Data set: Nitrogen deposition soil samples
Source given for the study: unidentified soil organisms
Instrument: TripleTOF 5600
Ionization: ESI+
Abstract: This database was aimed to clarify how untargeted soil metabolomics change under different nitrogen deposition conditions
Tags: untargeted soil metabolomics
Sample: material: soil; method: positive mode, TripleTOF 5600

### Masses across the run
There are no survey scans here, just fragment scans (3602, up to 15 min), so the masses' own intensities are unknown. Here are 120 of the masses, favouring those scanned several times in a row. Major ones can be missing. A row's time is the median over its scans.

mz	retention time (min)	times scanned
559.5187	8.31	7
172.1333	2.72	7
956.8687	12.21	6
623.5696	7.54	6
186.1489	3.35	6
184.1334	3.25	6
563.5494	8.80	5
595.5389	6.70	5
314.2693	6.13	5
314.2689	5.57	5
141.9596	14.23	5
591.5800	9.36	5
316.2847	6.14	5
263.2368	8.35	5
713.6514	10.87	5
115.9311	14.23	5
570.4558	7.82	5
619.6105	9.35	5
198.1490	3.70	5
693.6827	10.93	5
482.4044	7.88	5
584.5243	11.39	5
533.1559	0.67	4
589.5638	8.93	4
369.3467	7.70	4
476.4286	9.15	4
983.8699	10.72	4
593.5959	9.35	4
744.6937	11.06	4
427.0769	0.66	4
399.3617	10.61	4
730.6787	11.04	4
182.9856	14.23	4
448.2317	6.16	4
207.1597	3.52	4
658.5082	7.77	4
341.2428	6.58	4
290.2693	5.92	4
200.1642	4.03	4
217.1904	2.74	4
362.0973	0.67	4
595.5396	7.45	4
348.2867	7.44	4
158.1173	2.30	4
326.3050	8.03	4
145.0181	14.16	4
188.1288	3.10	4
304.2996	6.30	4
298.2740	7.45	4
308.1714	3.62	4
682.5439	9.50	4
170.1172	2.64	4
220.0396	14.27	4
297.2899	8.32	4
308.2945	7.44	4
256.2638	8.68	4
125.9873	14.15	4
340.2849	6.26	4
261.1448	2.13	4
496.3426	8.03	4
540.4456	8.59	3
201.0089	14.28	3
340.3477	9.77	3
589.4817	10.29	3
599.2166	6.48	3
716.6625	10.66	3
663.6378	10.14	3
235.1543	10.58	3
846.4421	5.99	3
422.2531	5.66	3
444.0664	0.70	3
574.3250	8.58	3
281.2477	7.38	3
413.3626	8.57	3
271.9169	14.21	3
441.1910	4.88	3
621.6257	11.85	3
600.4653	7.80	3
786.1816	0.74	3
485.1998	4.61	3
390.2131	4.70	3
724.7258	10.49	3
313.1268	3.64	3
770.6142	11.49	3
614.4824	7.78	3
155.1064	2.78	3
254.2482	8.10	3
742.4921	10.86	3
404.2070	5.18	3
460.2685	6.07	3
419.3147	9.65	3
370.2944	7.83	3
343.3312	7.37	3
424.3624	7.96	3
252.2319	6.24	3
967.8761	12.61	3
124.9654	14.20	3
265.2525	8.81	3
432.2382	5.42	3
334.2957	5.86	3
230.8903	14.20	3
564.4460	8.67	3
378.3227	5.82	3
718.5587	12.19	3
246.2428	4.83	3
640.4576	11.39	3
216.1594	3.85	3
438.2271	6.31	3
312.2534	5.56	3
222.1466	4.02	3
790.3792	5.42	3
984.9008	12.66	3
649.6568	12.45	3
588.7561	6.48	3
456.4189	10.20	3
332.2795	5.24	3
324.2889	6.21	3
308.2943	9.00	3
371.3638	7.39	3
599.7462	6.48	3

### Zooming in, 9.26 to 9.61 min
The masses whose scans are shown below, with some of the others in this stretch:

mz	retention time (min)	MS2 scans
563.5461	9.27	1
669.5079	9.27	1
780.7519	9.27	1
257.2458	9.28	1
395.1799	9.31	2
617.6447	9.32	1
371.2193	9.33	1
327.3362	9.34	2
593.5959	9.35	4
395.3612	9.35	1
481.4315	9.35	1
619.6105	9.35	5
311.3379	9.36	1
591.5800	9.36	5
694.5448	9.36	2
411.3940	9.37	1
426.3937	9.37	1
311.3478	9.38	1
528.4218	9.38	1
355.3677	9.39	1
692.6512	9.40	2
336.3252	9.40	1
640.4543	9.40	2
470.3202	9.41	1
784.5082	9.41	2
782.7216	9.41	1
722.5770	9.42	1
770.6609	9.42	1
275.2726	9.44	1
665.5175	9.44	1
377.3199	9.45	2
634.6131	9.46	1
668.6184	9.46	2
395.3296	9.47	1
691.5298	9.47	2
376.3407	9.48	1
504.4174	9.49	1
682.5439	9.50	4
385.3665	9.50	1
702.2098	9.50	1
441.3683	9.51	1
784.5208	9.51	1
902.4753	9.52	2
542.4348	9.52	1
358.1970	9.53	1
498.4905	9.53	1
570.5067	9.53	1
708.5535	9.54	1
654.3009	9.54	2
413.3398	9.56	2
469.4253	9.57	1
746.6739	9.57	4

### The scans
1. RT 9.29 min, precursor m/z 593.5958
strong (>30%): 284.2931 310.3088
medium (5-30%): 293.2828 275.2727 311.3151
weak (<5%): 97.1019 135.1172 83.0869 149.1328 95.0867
Best ion formula, uncertain: C38H77N2O2+. (p = 0.86).
Peak assignments:
- m/z 97.1019 C7H13+
- m/z 135.1172 C10H15+
- m/z 275.2727 C20H35+
- m/z 284.2931 C18H38NO+
- m/z 293.2828 C20H37O+
- m/z 310.3088 C20H40NO+

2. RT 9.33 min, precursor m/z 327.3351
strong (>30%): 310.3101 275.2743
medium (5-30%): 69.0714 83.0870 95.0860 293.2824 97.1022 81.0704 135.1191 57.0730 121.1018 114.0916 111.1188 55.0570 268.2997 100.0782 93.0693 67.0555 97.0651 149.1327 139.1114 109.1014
C20H43N2O+; most likely C20H42N2O as [M+H]+. No structure assigned. (p = 0.87).
Peak assignments:
- m/z 67.0555 C5H7+
- m/z 69.0714 C5H9+
- m/z 81.0704 C6H9+
- m/z 83.0870 C6H11+
- m/z 93.0693 C7H9+
- m/z 95.0860 C7H11+
- m/z 97.0651 C6H9O+
- m/z 97.1022 C7H13+
- m/z 109.1014 C8H13+
- m/z 114.0916 C6H12NO+
- m/z 121.1018 C9H13+
- m/z 139.1114 C9H15O+
- m/z 149.1327 C11H17+
- m/z 268.2997 C18H38N+ (C2H5NO lost)
- m/z 310.3101 C20H40NO+ (NH3 lost)

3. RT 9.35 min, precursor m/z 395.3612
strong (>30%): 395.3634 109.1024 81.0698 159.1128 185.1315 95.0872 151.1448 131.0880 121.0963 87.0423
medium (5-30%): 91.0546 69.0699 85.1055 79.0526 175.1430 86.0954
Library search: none. Candidate ion formulas, none certain: C24H47N2O2+ 0.23. Small ions: 121.0963 C4H13N2O2+, 109.1024 C8H13+, 91.0546 C7H7+, 86.0954 C5H12N+, 69.0699 C5H9+.

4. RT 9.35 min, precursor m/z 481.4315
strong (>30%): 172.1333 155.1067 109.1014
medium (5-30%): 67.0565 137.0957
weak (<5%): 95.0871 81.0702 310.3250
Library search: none. Candidate ion formulas, none certain: C29H57N2O3+ 0.21. Small ions: 109.1014 C8H13+.

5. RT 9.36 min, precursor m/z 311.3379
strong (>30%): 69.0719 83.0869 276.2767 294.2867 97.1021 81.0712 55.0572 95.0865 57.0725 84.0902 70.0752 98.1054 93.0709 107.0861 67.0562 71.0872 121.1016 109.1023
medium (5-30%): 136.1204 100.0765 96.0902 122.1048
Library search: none. Formula: undetermined. Small ions: 109.1023 C8H13+, 107.0861 C8H11+, 97.1021 C7H13+, 95.0865 C7H11+, 93.0709 C7H9+, 83.0869 C6H11+, 81.0712 C6H9+.

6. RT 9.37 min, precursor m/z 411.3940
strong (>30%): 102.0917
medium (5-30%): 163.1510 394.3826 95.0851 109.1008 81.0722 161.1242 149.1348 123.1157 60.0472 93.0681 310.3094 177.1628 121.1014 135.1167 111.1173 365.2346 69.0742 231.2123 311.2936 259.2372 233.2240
Ion formula C25H51N2O2+; adduct and structure open. (p = 0.91).
Peak assignments:
- m/z 95.0851 C7H11+
- m/z 102.0917 C5H12NO+
- m/z 109.1008 C8H13+
- m/z 111.1173 C8H15+
- m/z 121.1014 C9H13+
- m/z 123.1157 C9H15+
- m/z 135.1167 C10H15+
- m/z 177.1628 C13H21+
- m/z 233.2240 C12H29N2O2+
- m/z 259.2372 C14H31N2O2+
- m/z 310.3094 C20H40NO+
- m/z 311.2936 C20H39O2+

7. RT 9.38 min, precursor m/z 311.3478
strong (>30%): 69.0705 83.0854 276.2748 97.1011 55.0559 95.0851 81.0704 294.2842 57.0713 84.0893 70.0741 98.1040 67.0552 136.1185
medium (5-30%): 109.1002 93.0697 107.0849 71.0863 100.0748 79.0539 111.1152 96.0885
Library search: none. Formula: undetermined. Small ions: 97.1011 C7H13+, 83.0854 C6H11+, 81.0704 C6H9+, 71.0863 C5H11+, 69.0705 C5H9+, 67.0552 C5H7+, 57.0713 C4H9+.

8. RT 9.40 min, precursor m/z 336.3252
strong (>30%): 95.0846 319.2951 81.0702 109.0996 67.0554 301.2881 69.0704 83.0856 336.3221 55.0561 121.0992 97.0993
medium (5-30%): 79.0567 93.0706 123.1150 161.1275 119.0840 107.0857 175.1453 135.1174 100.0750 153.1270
Best ion formula, uncertain: C22H42NO+. (p = 0.80).
Peak assignments:
- m/z 67.0554 C5H7+
- m/z 69.0704 C5H9+
- m/z 81.0702 C6H9+
- m/z 83.0856 C6H11+
- m/z 93.0706 C7H9+
- m/z 95.0846 C7H11+
- m/z 100.0750 C5H10NO+
- m/z 107.0857 C8H11+
- m/z 135.1174 C10H15+
- m/z 153.1270 C10H17O+
- m/z 301.2881 C22H37+ (H2O + NH3 lost)

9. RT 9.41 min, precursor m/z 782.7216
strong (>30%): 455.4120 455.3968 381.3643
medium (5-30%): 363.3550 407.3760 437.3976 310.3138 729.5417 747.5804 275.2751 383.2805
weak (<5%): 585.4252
Best ion formula, uncertain: C48H96NO6+. (p = 0.64).
Peak assignments:
- m/z 275.2751 C20H35+
- m/z 383.2805 C22H39O5+
- m/z 437.3976 C28H53O3+
- m/z 455.4120 C28H55O4+

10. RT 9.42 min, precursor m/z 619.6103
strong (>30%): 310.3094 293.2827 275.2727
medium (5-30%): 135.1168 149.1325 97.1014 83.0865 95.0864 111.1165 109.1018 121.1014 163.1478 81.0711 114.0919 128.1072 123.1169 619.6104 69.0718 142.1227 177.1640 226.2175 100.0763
Ion formula C40H79N2O2+; adduct and structure open. (p = 0.93).
Peak assignments:
- m/z 81.0711 C6H9+
- m/z 83.0865 C6H11+
- m/z 95.0864 C7H11+
- m/z 97.1014 C7H13+
- m/z 100.0763 C5H10NO+
- m/z 109.1018 C8H13+
- m/z 111.1165 C8H15+
- m/z 114.0919 C6H12NO+
- m/z 121.1014 C9H13+
- m/z 123.1169 C9H15+
- m/z 128.1072 C7H14NO+
- m/z 135.1168 C10H15+
- m/z 142.1227 C8H16NO+
- m/z 149.1325 C11H17+
- m/z 163.1478 C12H19+
- m/z 177.1640 C13H21+
- m/z 226.2175 C14H28NO+
- m/z 275.2727 C20H35+
- m/z 293.2827 C20H37O+
- m/z 310.3094 C20H40NO+
- m/z 619.6104 C40H79N2O2+ (precursor)

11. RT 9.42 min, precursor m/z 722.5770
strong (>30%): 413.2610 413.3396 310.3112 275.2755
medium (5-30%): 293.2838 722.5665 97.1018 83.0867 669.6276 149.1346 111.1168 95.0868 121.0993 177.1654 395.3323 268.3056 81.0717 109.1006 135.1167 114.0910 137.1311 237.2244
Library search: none. Formula: undetermined. Small ions: 111.1168 C8H15+, 97.1018 C7H13+, 95.0868 C7H11+, 83.0867 C6H11+.

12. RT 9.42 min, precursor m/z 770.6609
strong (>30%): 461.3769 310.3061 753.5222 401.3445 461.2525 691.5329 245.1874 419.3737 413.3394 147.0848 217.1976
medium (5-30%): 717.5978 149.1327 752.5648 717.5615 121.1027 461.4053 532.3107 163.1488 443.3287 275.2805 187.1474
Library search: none. Formula: undetermined. Small ions: 163.1488 C12H19+, 149.1327 C11H17+, 121.1027 C9H13+.

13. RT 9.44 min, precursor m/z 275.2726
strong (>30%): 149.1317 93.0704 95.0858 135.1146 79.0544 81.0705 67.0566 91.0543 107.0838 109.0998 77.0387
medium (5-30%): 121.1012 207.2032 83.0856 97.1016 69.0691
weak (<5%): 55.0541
Ion formula C20H35+; adduct and structure open. (p = 0.99).
Peak assignments:
- m/z 69.0691 C5H9+
- m/z 77.0387 C6H5+
- m/z 79.0544 C6H7+
- m/z 81.0705 C6H9+
- m/z 83.0856 C6H11+
- m/z 91.0543 C7H7+
- m/z 93.0704 C7H9+
- m/z 95.0858 C7H11+
- m/z 97.1016 C7H13+
- m/z 109.0998 C8H13+
- m/z 121.1012 C9H13+
- m/z 149.1317 C11H17+

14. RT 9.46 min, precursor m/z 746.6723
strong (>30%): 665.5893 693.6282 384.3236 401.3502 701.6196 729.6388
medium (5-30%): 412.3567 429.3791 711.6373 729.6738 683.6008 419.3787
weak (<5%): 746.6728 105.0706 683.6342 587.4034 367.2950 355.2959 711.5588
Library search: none. Formula: undetermined. Neutral losses: H2O + NH3 to 711.6373, C2H7N to 701.6196.

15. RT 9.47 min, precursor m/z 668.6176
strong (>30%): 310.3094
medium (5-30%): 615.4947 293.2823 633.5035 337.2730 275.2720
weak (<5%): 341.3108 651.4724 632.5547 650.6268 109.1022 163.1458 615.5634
Ion formula C41H82NO5+; adduct and structure open. (p = 0.98).
Peak assignments:
- m/z 275.2720 C20H35+
- m/z 293.2823 C20H37O+
- m/z 310.3094 C20H40NO+
- m/z 337.2730 C21H37O3+

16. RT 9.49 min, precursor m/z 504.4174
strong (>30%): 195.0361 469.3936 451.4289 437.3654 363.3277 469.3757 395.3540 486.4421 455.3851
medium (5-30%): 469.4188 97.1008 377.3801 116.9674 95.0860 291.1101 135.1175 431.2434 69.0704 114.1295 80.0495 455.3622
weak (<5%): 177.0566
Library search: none. Formula: undetermined. Small ions: 135.1175 C10H15+, 97.1008 C7H13+, 95.0860 C7H11+, 69.0704 C5H9+.

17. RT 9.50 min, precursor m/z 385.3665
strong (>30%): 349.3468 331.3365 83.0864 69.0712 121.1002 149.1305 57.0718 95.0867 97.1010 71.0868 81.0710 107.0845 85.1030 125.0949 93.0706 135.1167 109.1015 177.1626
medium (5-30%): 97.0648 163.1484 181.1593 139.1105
C24H49O3+; most likely C24H48O3 as [M+H]+. No structure assigned. (p = 0.98). Likely class: Fatty Acyls.
Peak assignments:
- m/z 69.0712 C5H9+
- m/z 71.0868 C5H11+
- m/z 81.0710 C6H9+
- m/z 83.0864 C6H11+
- m/z 93.0706 C7H9+
- m/z 95.0867 C7H11+
- m/z 97.0648 C6H9O+
- m/z 97.1010 C7H13+
- m/z 107.0845 C8H11+
- m/z 109.1015 C8H13+
- m/z 121.1002 C9H13+
- m/z 125.0949 C8H13O+
- m/z 135.1167 C10H15+
- m/z 139.1105 C9H15O+
- m/z 163.1484 C12H19+
- m/z 177.1626 C13H21+
- m/z 181.1593 C12H21O+
- m/z 331.3365 C24H43+ (3 H2O lost)
- m/z 349.3468 C24H45O+ (2 H2O lost)
Structure candidates for C24H48O3 [M+H]+, most likely first:
- 24-hydroxytetracosanoate, O=C(O)CCCCCCCCCCCCCCCCCCCCCCCO 28%
- 15-hydroxytetracosanoic acid, CCCCCCCCCC(O)CCCCCCCCCCCCCC(=O)O 3%
- something else 69%

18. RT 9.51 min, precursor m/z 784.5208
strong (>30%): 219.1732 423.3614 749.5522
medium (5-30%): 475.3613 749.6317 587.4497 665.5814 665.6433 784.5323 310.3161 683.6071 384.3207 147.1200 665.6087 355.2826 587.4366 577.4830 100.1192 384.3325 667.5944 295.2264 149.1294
Best ion formula, uncertain: C48H70N3O6+. Another ion of the same compound would help confirm this. (p = 0.54).
Peak assignments:
- m/z 149.1294 C6H17N2O2+
- m/z 295.2264 C18H31O3+
- m/z 355.2826 C21H39O4+
- m/z 384.3207 C21H42N3O3+
- m/z 587.4497 C40H59O3+
- m/z 784.5323 C48H70N3O6+ (precursor)

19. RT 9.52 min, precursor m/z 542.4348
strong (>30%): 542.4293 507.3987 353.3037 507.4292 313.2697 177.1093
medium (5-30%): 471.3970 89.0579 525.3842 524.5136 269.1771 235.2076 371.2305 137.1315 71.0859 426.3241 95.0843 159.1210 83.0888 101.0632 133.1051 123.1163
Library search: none. Formula: undetermined. Neutral losses: H2O + NH3 to 507.3987. Small ions: 71.0859 C5H11+.

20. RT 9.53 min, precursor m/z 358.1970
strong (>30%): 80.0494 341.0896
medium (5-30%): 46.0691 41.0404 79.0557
Best ion formula, uncertain: C21H28NO4+.

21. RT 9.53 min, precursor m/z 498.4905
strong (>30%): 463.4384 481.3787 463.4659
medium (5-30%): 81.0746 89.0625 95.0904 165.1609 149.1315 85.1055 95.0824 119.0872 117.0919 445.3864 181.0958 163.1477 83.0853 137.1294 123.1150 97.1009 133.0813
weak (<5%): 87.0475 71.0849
Best ion formula, uncertain: C31H64NO3+. A better scan would help confirm this. Much of the strong signal is not assigned to this ion.

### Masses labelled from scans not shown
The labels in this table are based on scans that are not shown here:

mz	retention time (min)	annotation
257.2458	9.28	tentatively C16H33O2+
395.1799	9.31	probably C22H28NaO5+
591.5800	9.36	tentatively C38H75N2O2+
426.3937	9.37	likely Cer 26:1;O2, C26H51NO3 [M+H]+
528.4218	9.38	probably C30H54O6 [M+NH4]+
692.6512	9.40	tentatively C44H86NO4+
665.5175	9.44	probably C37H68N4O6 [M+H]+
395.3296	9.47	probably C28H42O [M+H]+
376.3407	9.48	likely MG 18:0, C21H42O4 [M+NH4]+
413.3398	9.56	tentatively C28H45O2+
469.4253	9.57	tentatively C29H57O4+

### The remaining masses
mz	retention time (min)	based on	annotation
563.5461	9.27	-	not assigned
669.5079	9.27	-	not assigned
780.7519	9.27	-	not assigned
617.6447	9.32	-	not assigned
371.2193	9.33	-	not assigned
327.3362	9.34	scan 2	probably C20H42N2O [M+H]+
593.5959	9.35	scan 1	tentatively C38H77N2O2+
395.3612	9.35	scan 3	not assigned
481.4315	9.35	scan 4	not assigned
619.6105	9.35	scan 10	C40H79N2O2+
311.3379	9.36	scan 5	not assigned
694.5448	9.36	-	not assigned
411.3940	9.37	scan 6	C25H51N2O2+
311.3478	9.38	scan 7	not assigned
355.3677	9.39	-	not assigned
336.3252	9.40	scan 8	tentatively C22H42NO+
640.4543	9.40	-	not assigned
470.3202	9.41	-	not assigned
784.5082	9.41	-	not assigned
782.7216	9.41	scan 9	tentatively C48H96NO6+
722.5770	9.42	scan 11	not assigned
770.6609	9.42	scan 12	not assigned
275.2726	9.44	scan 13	C20H35+
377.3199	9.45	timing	probably [M+H-H2O]+ of the molecule that gives 395.3296 (C28H42O)
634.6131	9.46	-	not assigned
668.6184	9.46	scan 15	C41H82NO5+
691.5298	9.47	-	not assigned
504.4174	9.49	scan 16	not assigned
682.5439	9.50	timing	probably [M+NH4]+ of the molecule that gives 665.5175 (C37H68N4O6)
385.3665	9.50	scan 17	probably C24H48O3 [M+H]+
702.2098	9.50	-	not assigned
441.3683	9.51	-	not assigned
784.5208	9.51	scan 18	tentatively C48H70N3O6+
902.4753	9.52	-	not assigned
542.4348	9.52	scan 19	not assigned
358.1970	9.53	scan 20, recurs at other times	tentatively C21H28NO4+ (perhaps background, or a peak's tail)
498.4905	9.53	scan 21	tentatively C31H64NO3+ (the spectrum may be mixed)
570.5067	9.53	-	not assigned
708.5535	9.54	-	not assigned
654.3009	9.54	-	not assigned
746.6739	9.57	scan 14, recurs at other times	not assigned (perhaps background, or a peak's tail)

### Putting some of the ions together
- At 9.44 min, 2 masses probably come from one molecule, C37H68N4O6: 665.5175 [M+H]+ and 682.5439 [M+NH4]+.
- At 9.47 min, 2 masses probably come from one molecule, C28H42O: 395.3296 [M+H]+ and 377.3199 [M+H-H2O]+.